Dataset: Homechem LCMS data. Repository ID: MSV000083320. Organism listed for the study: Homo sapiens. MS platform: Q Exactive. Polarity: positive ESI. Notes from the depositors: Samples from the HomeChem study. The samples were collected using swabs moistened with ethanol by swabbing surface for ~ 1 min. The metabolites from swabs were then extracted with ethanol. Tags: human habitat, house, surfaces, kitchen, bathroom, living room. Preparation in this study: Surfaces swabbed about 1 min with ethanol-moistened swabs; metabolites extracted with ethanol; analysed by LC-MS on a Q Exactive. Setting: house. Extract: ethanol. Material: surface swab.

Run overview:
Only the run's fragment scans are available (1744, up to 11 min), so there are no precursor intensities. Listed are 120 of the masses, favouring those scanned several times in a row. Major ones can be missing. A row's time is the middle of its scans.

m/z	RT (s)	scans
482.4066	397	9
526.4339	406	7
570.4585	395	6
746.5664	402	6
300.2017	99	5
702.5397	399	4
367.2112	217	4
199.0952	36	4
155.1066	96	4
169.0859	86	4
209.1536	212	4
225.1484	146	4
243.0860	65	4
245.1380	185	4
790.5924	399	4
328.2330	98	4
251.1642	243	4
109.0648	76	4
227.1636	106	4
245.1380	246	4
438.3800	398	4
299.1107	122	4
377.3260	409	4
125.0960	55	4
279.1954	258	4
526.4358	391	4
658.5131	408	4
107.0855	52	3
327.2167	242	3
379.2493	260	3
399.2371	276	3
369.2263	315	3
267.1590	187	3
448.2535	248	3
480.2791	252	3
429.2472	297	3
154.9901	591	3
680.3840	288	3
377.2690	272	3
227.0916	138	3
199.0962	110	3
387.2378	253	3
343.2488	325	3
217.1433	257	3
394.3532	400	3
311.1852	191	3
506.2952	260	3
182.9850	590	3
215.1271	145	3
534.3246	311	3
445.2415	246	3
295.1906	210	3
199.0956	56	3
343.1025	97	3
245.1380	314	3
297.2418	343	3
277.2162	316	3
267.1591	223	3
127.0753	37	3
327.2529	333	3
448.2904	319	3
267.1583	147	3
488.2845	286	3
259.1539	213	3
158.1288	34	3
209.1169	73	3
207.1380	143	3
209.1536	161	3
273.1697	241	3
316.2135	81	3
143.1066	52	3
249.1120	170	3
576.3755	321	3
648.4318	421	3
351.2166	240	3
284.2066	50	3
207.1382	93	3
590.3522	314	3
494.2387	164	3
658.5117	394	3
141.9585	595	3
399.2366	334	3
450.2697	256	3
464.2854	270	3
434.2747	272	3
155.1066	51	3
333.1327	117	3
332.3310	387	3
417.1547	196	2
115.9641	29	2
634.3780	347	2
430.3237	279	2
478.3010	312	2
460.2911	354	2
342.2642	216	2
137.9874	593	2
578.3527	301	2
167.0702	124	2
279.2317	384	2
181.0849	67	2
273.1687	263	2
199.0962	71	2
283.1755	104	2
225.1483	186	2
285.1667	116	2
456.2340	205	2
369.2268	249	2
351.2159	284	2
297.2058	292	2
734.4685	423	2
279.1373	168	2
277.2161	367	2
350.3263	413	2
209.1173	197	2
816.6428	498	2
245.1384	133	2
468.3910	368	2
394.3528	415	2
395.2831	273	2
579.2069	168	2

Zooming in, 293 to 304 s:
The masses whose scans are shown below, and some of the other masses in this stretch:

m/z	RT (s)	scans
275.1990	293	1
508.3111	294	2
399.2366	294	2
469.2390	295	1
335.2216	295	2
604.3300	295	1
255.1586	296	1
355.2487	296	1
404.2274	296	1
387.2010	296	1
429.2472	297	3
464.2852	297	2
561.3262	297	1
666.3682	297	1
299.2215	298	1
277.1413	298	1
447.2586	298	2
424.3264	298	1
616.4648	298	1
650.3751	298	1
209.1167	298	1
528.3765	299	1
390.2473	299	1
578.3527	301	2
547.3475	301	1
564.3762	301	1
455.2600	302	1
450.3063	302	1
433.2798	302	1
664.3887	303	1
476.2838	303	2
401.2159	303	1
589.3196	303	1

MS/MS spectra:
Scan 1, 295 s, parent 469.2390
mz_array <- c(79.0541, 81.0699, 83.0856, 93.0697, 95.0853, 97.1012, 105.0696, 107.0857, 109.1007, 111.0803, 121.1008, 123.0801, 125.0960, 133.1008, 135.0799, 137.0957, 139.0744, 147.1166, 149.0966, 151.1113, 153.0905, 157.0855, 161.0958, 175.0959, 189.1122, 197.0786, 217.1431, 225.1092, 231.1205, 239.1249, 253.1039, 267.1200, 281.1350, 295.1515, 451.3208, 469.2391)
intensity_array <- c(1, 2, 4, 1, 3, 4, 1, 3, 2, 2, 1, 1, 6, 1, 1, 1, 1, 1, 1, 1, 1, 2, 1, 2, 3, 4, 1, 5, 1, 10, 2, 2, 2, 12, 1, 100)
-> C22H38NaO9+; most likely C22H38O9 as [M+Na]+. No structure assigned. Confidence 0.82.
Peak assignments: 79.0541 = C6H7+ | 81.0699 = C6H9+ | 83.0856 = C6H11+ | 93.0697 = C7H9+ | 95.0853 = C7H11+ | 97.1012 = C7H13+ | 105.0696 = C8H9+ | 107.0857 = C8H11+ | 109.1007 = C8H13+ | 111.0803 = C7H11O+ | 121.1008 = C9H13+ | 123.0801 = C8H11O+ | 133.1008 = C10H13+ | 137.0957 = C9H13O+ | 139.0744 = C8H11O2+ | 147.1166 = C11H15+ | 149.0966 = C10H13O+ | 151.1113 = C10H15O+ | 153.0905 = C9H13O2+ | 157.0855 = C8H13O3+ | 161.0958 = C11H13O+ | 175.0959 = C8H15O4+ | 189.1122 = C9H17O4+ | 197.0786 = C8H14NaO4+ | 217.1431 = C11H21O4+ | 225.1092 = C10H18NaO4+ | 231.1205 = C9H20NaO5+ | 239.1249 = C11H20NaO4+ | 253.1039 = C11H18NaO5+ | 267.1200 = C12H20NaO5+ | 281.1350 = C13H22NaO5+ (C9H16O4 lost) | 295.1515 = C14H24NaO5+ (C8H14O4 lost) | 469.2391 = precursor

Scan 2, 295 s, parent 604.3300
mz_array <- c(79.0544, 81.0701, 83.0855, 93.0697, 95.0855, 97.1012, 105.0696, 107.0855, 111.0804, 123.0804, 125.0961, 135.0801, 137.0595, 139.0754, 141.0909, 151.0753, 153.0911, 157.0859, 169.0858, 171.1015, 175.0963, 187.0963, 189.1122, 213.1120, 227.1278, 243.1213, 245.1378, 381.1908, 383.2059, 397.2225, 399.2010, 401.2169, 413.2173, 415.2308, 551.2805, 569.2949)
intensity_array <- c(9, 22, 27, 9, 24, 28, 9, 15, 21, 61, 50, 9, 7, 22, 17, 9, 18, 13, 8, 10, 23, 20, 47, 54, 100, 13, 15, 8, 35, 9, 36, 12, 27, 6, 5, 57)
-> Neutral losses: H2O + NH3 to 569.2949. Low-mass fragments fit 171.1015 C9H15O3+, 157.0859 C8H13O3+, 141.0909 C8H13O2+, 123.0804 C8H11O+, 111.0804 C7H11O+, 107.0855 C8H11+, 105.0696 C8H9+, 97.1012 C7H13+, 95.0855 C7H11+, 93.0697 C7H9+, 83.0855 C6H11+, 81.0701 C6H9+, 79.0544 C6H7+. Ranked ion formulas (unconfirmed): C29H50NO12+, score 0.16. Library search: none.

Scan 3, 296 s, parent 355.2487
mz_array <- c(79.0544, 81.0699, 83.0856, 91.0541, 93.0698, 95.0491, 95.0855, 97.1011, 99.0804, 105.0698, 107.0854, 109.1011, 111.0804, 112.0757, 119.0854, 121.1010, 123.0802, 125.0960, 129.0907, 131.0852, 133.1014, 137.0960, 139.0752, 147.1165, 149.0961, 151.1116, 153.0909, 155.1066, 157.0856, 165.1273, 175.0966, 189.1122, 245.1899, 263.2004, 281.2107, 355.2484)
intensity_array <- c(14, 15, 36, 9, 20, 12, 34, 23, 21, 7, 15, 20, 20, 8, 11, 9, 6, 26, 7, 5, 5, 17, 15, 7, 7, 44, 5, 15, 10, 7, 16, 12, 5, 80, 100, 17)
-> C20H35O5+; most likely C20H34O5 as [M+H]+. No structure assigned. Confidence 0.81.
Peak assignments: 79.0544 = C6H7+ | 81.0699 = C6H9+ | 83.0856 = C6H11+ | 91.0541 = C7H7+ | 93.0698 = C7H9+ | 95.0491 = C6H7O+ | 95.0855 = C7H11+ | 97.1011 = C7H13+ | 99.0804 = C6H11O+ | 105.0698 = C8H9+ | 107.0854 = C8H11+ | 109.1011 = C8H13+ | 111.0804 = C7H11O+ | 119.0854 = C9H11+ | 121.1010 = C9H13+ | 123.0802 = C8H11O+ | 129.0907 = C7H13O2+ | 131.0852 = C10H11+ | 133.1014 = C10H13+ | 137.0960 = C9H13O+ | 139.0752 = C8H11O2+ | 147.1165 = C11H15+ | 149.0961 = C10H13O+ | 151.1116 = C10H15O+ | 153.0909 = C9H13O2+ | 155.1066 = C9H15O2+ | 157.0856 = C8H13O3+ (C12H22O2 lost) | 165.1273 = C11H17O+ (C9H18O4 lost) | 175.0966 = C8H15O4+ (C12H20O lost) | 189.1122 = C9H17O4+ (C11H18O lost) | 245.1899 = C17H25O+ | 263.2004 = C17H27O2+ (C3H8O3 lost) | 281.2107 = C17H29O3+ (C3H6O2 lost) | 355.2484 = precursor

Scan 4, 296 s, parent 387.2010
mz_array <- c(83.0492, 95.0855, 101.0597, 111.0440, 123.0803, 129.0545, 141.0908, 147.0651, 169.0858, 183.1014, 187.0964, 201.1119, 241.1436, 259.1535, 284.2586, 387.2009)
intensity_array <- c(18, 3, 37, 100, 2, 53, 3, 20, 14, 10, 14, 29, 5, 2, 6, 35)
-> C19H31O8+; most likely C19H30O8 as [M+H]+. No structure assigned. Confidence 0.87.
Peak assignments: 83.0492 = C5H7O+ | 101.0597 = C5H9O2+ | 111.0440 = C6H7O2+ | 129.0545 = C6H9O3+ | 147.0651 = C6H11O4+ | 169.0858 = C9H13O3+ | 183.1014 = C10H15O3+ | 187.0964 = C9H15O4+ | 201.1119 = C10H17O4+ (C9H14O4 lost) | 241.1436 = C13H21O4+ (C6H10O4 lost) | 387.2009 = precursor

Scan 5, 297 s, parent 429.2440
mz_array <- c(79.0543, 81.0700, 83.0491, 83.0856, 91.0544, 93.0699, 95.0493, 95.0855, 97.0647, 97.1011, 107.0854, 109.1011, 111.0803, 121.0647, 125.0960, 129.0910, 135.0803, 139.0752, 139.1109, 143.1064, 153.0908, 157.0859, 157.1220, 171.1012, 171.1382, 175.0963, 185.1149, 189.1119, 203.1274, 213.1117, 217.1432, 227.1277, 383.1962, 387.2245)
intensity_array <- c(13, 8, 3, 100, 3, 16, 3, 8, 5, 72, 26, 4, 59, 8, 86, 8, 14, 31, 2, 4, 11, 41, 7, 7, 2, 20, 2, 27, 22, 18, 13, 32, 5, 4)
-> Appears at about the same time as scan 1, and together they fit one molecule, C22H38O9, as [M+Na]+ there and [M+H-H2O]+ here. From this scan alone: Low-mass fragments fit 157.0859 C8H13O3+, 129.0910 C7H13O2+, 121.0647 C8H9O+, 111.0803 C7H11O+, 107.0854 C8H11+, 97.1011 C7H13+, 95.0855 C7H11+, 93.0699 C7H9+, 83.0856 C6H11+, 81.0700 C6H9+, 79.0543 C6H7+. Formula: undetermined. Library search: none.

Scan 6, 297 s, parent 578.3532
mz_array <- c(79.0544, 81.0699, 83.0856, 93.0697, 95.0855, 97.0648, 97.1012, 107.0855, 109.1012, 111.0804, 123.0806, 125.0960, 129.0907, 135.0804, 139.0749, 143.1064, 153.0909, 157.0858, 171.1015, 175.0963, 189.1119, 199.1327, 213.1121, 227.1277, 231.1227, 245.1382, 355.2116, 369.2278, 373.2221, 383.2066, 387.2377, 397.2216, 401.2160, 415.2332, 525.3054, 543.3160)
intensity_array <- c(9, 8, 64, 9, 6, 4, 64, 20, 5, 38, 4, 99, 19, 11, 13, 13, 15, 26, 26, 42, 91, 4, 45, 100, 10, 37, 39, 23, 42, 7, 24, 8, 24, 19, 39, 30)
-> Tentative composition C28H52NO11+.
Peak assignments: 79.0544 = C6H7+ | 81.0699 = C6H9+ | 83.0856 = C6H11+ | 93.0697 = C7H9+ | 95.0855 = C7H11+ | 97.1012 = C7H13+ | 107.0855 = C8H11+ | 109.1012 = C8H13+ | 111.0804 = C7H11O+ | 129.0907 = C7H13O2+ | 139.0749 = C8H11O2+ | 143.1064 = C8H15O2+ | 153.0909 = C9H13O2+ | 157.0858 = C8H13O3+ | 171.1015 = C9H15O3+ | 175.0963 = C8H15O4+ | 189.1119 = C9H17O4+ | 213.1121 = C11H17O4+ | 227.1277 = C12H19O4+ | 231.1227 = C11H19O5+ | 245.1382 = C12H21O5+ | 355.2116 = C19H31O6+ | 369.2278 = C20H33O6+ | 373.2221 = C19H33O7+ | 387.2377 = C20H35O7+ (C8H17NO4 lost) | 401.2160 = C20H33O8+ (C8H19NO3 lost) | 415.2332 = C21H35O8+ (C7H17NO3 lost) | 525.3054 = C28H45O9+ (2 H2O + NH3 lost) | 543.3160 = C28H47O10+ (H2O + NH3 lost)

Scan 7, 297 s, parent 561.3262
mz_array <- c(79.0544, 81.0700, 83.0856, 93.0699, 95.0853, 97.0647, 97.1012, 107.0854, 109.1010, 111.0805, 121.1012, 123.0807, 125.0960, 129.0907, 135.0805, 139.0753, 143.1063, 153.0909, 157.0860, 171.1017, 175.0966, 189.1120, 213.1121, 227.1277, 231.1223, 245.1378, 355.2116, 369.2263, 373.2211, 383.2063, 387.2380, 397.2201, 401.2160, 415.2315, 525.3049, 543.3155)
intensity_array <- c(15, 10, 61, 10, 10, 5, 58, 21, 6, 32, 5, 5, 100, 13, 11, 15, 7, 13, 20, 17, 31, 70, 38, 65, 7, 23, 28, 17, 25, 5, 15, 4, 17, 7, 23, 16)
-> Tentative composition C28H49O11+.
Peak assignments: 79.0544 = C6H7+ | 81.0700 = C6H9+ | 83.0856 = C6H11+ | 93.0699 = C7H9+ | 95.0853 = C7H11+ | 97.0647 = C6H9O+ | 97.1012 = C7H13+ | 107.0854 = C8H11+ | 109.1010 = C8H13+ | 111.0805 = C7H11O+ | 121.1012 = C9H13+ | 123.0807 = C8H11O+ | 129.0907 = C7H13O2+ | 139.0753 = C8H11O2+ | 143.1063 = C8H15O2+ | 153.0909 = C9H13O2+ | 157.0860 = C8H13O3+ | 171.1017 = C9H15O3+ | 175.0966 = C8H15O4+ | 189.1120 = C9H17O4+ | 213.1121 = C11H17O4+ | 227.1277 = C12H19O4+ | 231.1223 = C11H19O5+ | 245.1378 = C12H21O5+ | 355.2116 = C19H31O6+ | 369.2263 = C20H33O6+ (C8H16O5 lost) | 373.2211 = C19H33O7+ (C9H16O4 lost) | 383.2063 = C20H31O7+ (C8H18O4 lost) | 387.2380 = C20H35O7+ (C8H14O4 lost) | 397.2201 = C21H33O7+ (C7H16O4 lost) | 401.2160 = C20H33O8+ (C8H16O3 lost) | 415.2315 = C21H35O8+ (C7H14O3 lost) | 525.3049 = C28H45O9+ (2 H2O lost) | 543.3155 = C28H47O10+ (H2O lost)

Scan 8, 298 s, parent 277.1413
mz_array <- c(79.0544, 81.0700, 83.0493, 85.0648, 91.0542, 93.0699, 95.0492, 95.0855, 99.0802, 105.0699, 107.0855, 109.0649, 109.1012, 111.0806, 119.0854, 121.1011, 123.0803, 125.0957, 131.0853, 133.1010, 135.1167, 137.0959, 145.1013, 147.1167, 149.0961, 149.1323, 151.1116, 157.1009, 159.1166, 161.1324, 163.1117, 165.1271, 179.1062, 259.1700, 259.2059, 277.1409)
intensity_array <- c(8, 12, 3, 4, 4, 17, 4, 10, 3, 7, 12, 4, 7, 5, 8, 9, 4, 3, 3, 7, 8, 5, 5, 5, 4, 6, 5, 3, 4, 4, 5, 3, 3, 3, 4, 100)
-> C14H22NaO4+; most likely C14H22O4 as [M+Na]+. No structure assigned. A better scan would help confirm this. Confidence 0.92.
Peak assignments: 79.0544 = C6H7+ (C8H15NaO4 lost) | 81.0700 = C6H9+ (C8H13NaO4 lost) | 83.0493 = C5H7O+ (C9H15NaO3 lost) | 85.0648 = C5H9O+ (C9H13NaO3 lost) | 91.0542 = C7H7+ (C7H15NaO4 lost) | 93.0699 = C7H9+ (C7H13NaO4 lost) | 95.0492 = C6H7O+ (C8H15NaO3 lost) | 95.0855 = C7H11+ (C7H11NaO4 lost) | 99.0802 = C6H11O+ (C8H11NaO3 lost) | 105.0699 = C8H9+ (C6H13NaO4 lost) | 107.0855 = C8H11+ (C6H11NaO4 lost) | 109.0649 = C7H9O+ (C7H13NaO3 lost) | 109.1012 = C8H13+ (C6H9NaO4 lost) | 111.0806 = C7H11O+ (C7H11NaO3 lost) | 119.0854 = C9H11+ (C5H11NaO4 lost) | 121.1011 = C9H13+ (C5H9NaO4 lost) | 123.0803 = C8H11O+ (C6H11NaO3 lost) | 131.0853 = C10H11+ | 133.1010 = C10H13+ (C4H9NaO4 lost) | 135.1167 = C10H15+ (C4H7NaO4 lost) | 137.0959 = C9H13O+ (C5H9NaO3 lost) | 145.1013 = C11H13+ | 147.1167 = C11H15+ (C3H7NaO4 lost) | 149.0961 = C10H13O+ (C4H9NaO3 lost) | 149.1323 = C11H17+ (C3H5NaO4 lost) | 151.1116 = C10H15O+ (C4H7NaO3 lost) | 157.1009 = C12H13+ | 159.1166 = C12H15+ | 161.1324 = C12H17+ (C2H5NaO4 lost) | 163.1117 = C11H15O+ (C3H7NaO3 lost) | 165.1271 = C11H17O+ (C3H5NaO3 lost) | 179.1062 = C11H15O2+ (C3H7NaO2 lost) | 277.1409 = precursor

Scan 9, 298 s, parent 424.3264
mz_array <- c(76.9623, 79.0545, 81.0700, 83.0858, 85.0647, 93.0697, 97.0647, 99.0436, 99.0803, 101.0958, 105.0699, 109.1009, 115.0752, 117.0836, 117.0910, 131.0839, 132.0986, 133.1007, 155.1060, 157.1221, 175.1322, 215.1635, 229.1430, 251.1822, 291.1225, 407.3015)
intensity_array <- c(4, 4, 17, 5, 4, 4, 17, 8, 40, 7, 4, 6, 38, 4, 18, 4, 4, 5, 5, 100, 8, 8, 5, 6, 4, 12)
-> [M+NH4]+ of C21H42O7; best candidate, uncertain: C=CCOCC(C)OCC(C)OCC(C)OCC(C)OCC(C)OCC(C)O. Confidence 0.61. Likely class: Organooxygen compounds.
Peak assignments: 79.0545 = C6H7+ | 81.0700 = C6H9+ | 83.0858 = C6H11+ | 85.0647 = C5H9O+ | 93.0697 = C7H9+ | 97.0647 = C6H9O+ | 99.0436 = C5H7O2+ | 99.0803 = C6H11O+ | 101.0958 = C6H13O+ | 105.0699 = C8H9+ | 109.1009 = C8H13+ | 115.0752 = C6H11O2+ | 117.0910 = C6H13O2+ | 133.1007 = C10H13+ | 155.1060 = C9H15O2+ | 157.1221 = C9H17O2+ | 175.1322 = C9H19O3+ | 215.1635 = C12H23O3+ | 229.1430 = C12H21O4+ | 407.3015 = C21H43O7+ (NH3 lost)
Structure candidates for C21H42O7 [M+NH4]+, most likely first: C=CCOCC(C)OCC(C)OCC(C)OCC(C)OCC(C)OCC(C)O (61%) | something else (39%)

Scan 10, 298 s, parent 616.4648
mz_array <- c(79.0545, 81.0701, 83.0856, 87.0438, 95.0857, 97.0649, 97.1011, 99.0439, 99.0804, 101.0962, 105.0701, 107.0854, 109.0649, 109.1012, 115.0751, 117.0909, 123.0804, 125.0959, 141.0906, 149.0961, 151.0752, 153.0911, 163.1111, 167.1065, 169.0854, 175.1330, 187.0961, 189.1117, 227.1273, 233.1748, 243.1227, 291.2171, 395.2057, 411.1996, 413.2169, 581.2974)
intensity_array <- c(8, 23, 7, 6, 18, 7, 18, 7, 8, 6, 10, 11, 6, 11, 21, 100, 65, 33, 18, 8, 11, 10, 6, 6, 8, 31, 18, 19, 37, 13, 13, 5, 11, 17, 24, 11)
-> [M+NH4]+ of C30H62O11; best candidate, uncertain: PPG (10), CC(O)COC(C)COC(C)COC(C)COC(C)COC(C)COC(C)COC(C)COC(C)COC(C)CO. Confidence 0.66.
Peak assignments: 79.0545 = C6H7+ | 81.0701 = C6H9+ | 83.0856 = C6H11+ | 87.0438 = C4H7O2+ | 95.0857 = C7H11+ | 97.0649 = C6H9O+ | 97.1011 = C7H13+ | 99.0439 = C5H7O2+ | 99.0804 = C6H11O+ | 101.0962 = C6H13O+ | 105.0701 = C8H9+ | 107.0854 = C8H11+ | 109.0649 = C7H9O+ | 109.1012 = C8H13+ | 115.0751 = C6H11O2+ | 117.0909 = C6H13O2+ | 123.0804 = C8H11O+ | 141.0906 = C8H13O2+ | 149.0961 = C10H13O+ | 151.0752 = C9H11O2+ | 153.0911 = C9H13O2+ | 163.1111 = C11H15O+ | 167.1065 = C10H15O2+ | 169.0854 = C9H13O3+ | 175.1330 = C9H19O3+ | 187.0961 = C9H15O4+ | 189.1117 = C9H17O4+ | 227.1273 = C12H19O4+ | 233.1748 = C12H25O4+ | 243.1227 = C12H19O5+ | 291.2171 = C15H31O5+
Structure candidates for C30H62O11 [M+NH4]+, most likely first: PPG (10), CC(O)COC(C)COC(C)COC(C)COC(C)COC(C)COC(C)COC(C)COC(C)COC(C)CO (66%) | CC(O)COC(C)COC(C)COC(C)COC(C)COCC(C)OCC(C)OCC(C)OCC(C)OCC(C)O (7%) | something else (27%)

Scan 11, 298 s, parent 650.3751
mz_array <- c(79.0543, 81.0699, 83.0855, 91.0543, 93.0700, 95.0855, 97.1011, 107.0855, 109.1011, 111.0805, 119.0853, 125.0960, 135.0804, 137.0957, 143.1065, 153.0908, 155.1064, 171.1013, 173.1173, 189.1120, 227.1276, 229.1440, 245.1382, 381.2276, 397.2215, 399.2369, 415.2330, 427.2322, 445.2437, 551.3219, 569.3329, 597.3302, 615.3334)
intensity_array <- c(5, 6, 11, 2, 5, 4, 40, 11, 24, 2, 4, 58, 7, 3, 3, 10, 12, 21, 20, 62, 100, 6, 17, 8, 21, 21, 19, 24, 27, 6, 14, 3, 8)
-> Tentative composition C31H56NO13+.
Peak assignments: 79.0543 = C6H7+ | 81.0699 = C6H9+ | 83.0855 = C6H11+ | 93.0700 = C7H9+ | 97.1011 = C7H13+ | 107.0855 = C8H11+ | 109.1011 = C8H13+ | 119.0853 = C9H11+ | 153.0908 = C9H13O2+ | 155.1064 = C9H15O2+ | 171.1013 = C9H15O3+ | 173.1173 = C9H17O3+ | 189.1120 = C9H17O4+ | 227.1276 = C12H19O4+ | 229.1440 = C12H21O4+ | 245.1382 = C12H21O5+ | 381.2276 = C21H33O6+ | 397.2215 = C21H33O7+ | 399.2369 = C21H35O7+ | 415.2330 = C21H35O8+ | 427.2322 = C22H35O8+ | 445.2437 = C22H37O9+ | 551.3219 = C30H47O9+ | 569.3329 = C30H49O10+

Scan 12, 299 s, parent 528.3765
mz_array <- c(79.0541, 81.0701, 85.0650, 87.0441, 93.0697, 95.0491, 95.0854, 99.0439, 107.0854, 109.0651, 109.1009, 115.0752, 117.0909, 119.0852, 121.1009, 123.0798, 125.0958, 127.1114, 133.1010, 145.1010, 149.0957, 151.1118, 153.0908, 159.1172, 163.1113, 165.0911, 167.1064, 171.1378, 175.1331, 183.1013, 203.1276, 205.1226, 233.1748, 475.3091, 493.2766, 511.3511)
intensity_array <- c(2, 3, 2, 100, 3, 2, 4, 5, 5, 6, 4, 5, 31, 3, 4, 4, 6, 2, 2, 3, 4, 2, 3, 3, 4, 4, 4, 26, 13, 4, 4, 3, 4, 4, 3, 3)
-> Low-mass fragments fit 117.0909 C6H13O2+, 109.0651 C7H9O+, 99.0439 C5H7O2+, 87.0441 C4H7O2+. Ranked ion formulas (unconfirmed): C25H54NO10+, score 0.11. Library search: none.

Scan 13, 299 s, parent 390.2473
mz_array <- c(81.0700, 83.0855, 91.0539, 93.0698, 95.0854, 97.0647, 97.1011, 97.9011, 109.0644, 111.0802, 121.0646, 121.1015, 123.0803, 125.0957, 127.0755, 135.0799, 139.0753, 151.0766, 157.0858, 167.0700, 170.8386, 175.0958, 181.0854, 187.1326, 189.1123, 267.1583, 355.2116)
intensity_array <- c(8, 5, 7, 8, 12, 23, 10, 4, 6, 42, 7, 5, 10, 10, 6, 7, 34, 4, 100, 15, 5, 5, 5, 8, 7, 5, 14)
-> Tentative composition C19H36NO7+. This ion alone may not settle the call. Confidence 0.51.
Peak assignments: 81.0700 = C6H9+ | 83.0855 = C6H11+ | 91.0539 = C7H7+ | 93.0698 = C7H9+ | 95.0854 = C7H11+ | 97.0647 = C6H9O+ | 97.1011 = C7H13+ | 109.0644 = C7H9O+ | 111.0802 = C7H11O+ | 121.0646 = C8H9O+ | 121.1015 = C9H13+ | 123.0803 = C8H11O+ | 127.0755 = C7H11O2+ | 139.0753 = C8H11O2+ | 157.0858 = C8H13O3+ | 167.0700 = C9H11O3+ | 175.0958 = C8H15O4+ | 181.0854 = C10H13O3+ | 187.1326 = C10H19O3+ | 189.1123 = C9H17O4+ | 355.2116 = C19H31O6+ (H2O + NH3 lost)

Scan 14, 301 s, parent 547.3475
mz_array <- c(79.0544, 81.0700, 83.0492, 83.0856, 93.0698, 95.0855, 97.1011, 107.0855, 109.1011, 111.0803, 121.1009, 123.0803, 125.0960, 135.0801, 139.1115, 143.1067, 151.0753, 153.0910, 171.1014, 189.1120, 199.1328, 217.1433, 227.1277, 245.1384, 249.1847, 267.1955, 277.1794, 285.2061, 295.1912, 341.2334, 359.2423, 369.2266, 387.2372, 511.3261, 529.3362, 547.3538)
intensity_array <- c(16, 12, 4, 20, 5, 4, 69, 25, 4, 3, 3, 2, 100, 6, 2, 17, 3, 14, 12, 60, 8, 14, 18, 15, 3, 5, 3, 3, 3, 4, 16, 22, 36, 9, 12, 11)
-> C28H51O10+; most likely C28H50O10 as [M+H]+. No structure assigned. Confidence 0.84.
Peak assignments: 79.0544 = C6H7+ | 81.0700 = C6H9+ | 83.0492 = C5H7O+ | 83.0856 = C6H11+ | 93.0698 = C7H9+ | 97.1011 = C7H13+ | 107.0855 = C8H11+ | 143.1067 = C8H15O2+ | 153.0910 = C9H13O2+ | 171.1014 = C9H15O3+ | 189.1120 = C9H17O4+ | 199.1328 = C11H19O3+ | 217.1433 = C11H21O4+ | 227.1277 = C12H19O4+ | 245.1384 = C12H21O5+ | 267.1955 = C16H27O3+ | 359.2423 = C19H35O6+ (C9H16O4 lost) | 369.2266 = C20H33O6+ (C8H18O4 lost) | 387.2372 = C20H35O7+ (C8H16O3 lost) | 511.3261 = C28H47O8+ (2 H2O lost) | 529.3362 = C28H49O9+ (H2O lost) | 547.3538 = precursor

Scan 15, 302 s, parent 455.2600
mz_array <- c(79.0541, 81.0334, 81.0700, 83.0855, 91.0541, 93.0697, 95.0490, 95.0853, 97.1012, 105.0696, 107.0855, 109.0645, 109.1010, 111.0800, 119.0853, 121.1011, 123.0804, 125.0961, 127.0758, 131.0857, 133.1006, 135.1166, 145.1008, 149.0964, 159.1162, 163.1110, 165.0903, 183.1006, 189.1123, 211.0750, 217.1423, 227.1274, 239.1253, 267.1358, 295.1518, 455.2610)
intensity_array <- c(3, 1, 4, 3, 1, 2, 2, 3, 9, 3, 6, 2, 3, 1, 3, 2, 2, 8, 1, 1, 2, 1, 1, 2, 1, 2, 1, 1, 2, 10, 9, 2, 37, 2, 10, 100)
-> Tentative composition C22H40NaO8+. This ion alone may not settle the call. Confidence 0.90.
Peak assignments: 79.0541 = C6H7+ | 81.0700 = C6H9+ | 83.0855 = C6H11+ | 93.0697 = C7H9+ | 95.0490 = C6H7O+ | 95.0853 = C7H11+ | 97.1012 = C7H13+ | 105.0696 = C8H9+ | 107.0855 = C8H11+ | 109.0645 = C7H9O+ | 109.1010 = C8H13+ | 119.0853 = C9H11+ | 121.1011 = C9H13+ | 123.0804 = C8H11O+ | 133.1006 = C10H13+ | 149.0964 = C10H13O+ | 163.1110 = C11H15O+ | 189.1123 = C9H17O4+ | 211.0750 = C14H11O2+ | 217.1423 = C11H21O4+ | 227.1274 = C12H19O4+ | 239.1253 = C11H20NaO4+ | 295.1518 = C14H24NaO5+ (C8H16O3 lost) | 455.2610 = precursor

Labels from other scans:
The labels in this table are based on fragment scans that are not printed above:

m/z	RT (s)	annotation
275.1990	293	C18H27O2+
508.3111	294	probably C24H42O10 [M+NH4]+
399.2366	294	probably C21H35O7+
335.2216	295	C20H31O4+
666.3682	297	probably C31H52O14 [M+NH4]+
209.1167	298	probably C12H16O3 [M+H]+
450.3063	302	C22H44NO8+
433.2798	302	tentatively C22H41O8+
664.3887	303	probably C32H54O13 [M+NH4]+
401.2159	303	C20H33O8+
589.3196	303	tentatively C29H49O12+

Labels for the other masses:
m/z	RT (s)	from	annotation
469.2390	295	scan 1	probably C22H38O9 [M+Na]+
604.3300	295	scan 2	unassigned
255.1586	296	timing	probably [M+H]+ of the molecule that gives 277.1413 (C14H22O4)
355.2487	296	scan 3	probably C20H34O5 [M+H]+
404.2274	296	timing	probably [M+NH4]+ of the molecule that gives 387.2010 (C19H30O8)
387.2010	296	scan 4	probably C19H30O8 [M+H]+
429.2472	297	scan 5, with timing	probably [M+H-H2O]+ of the molecule that gives 469.2390 (C22H38O9)
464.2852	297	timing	probably [M+NH4]+ of the molecule that gives 469.2390 (C22H38O9)
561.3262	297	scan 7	tentatively C28H49O11+
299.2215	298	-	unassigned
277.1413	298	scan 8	probably C14H22O4 [M+Na]+
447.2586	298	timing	probably [M+H]+ of the molecule that gives 469.2390 (C22H38O9)
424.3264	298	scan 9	tentatively C=CCOCC(C)OCC(C)OCC(C)OCC(C)OCC(C)OCC(C)O, C21H42O7 [M+NH4]+, usually a lab contaminant
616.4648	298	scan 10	tentatively PPG (10), C30H62O11 [M+NH4]+, usually a lab contaminant
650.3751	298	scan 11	tentatively C31H56NO13+
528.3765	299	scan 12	unassigned
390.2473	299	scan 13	tentatively C19H36NO7+
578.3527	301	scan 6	tentatively C28H52NO11+
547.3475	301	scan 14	probably C28H50O10 [M+H]+
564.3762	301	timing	probably [M+NH4]+ of the molecule that gives 547.3475 (C28H50O10)
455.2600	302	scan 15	tentatively C22H40NaO8+
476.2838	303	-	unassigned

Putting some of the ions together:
- At 295 s, 4 masses probably come from one molecule, C22H38O9: 469.2390 [M+Na]+, 447.2586 [M+H]+, 464.2852 [M+NH4]+ and 429.2472 [M+H-H2O]+.
- At 296 s, 2 masses probably come from one molecule, C19H30O8: 387.2010 [M+H]+ and 404.2274 [M+NH4]+.
- At 298 s, 2 masses probably come from one molecule, C14H22O4: 277.1413 [M+Na]+ and 255.1586 [M+H]+.
- At 301 s, 2 masses probably come from one molecule, C28H50O10: 547.3475 [M+H]+ and 564.3762 [M+NH4]+.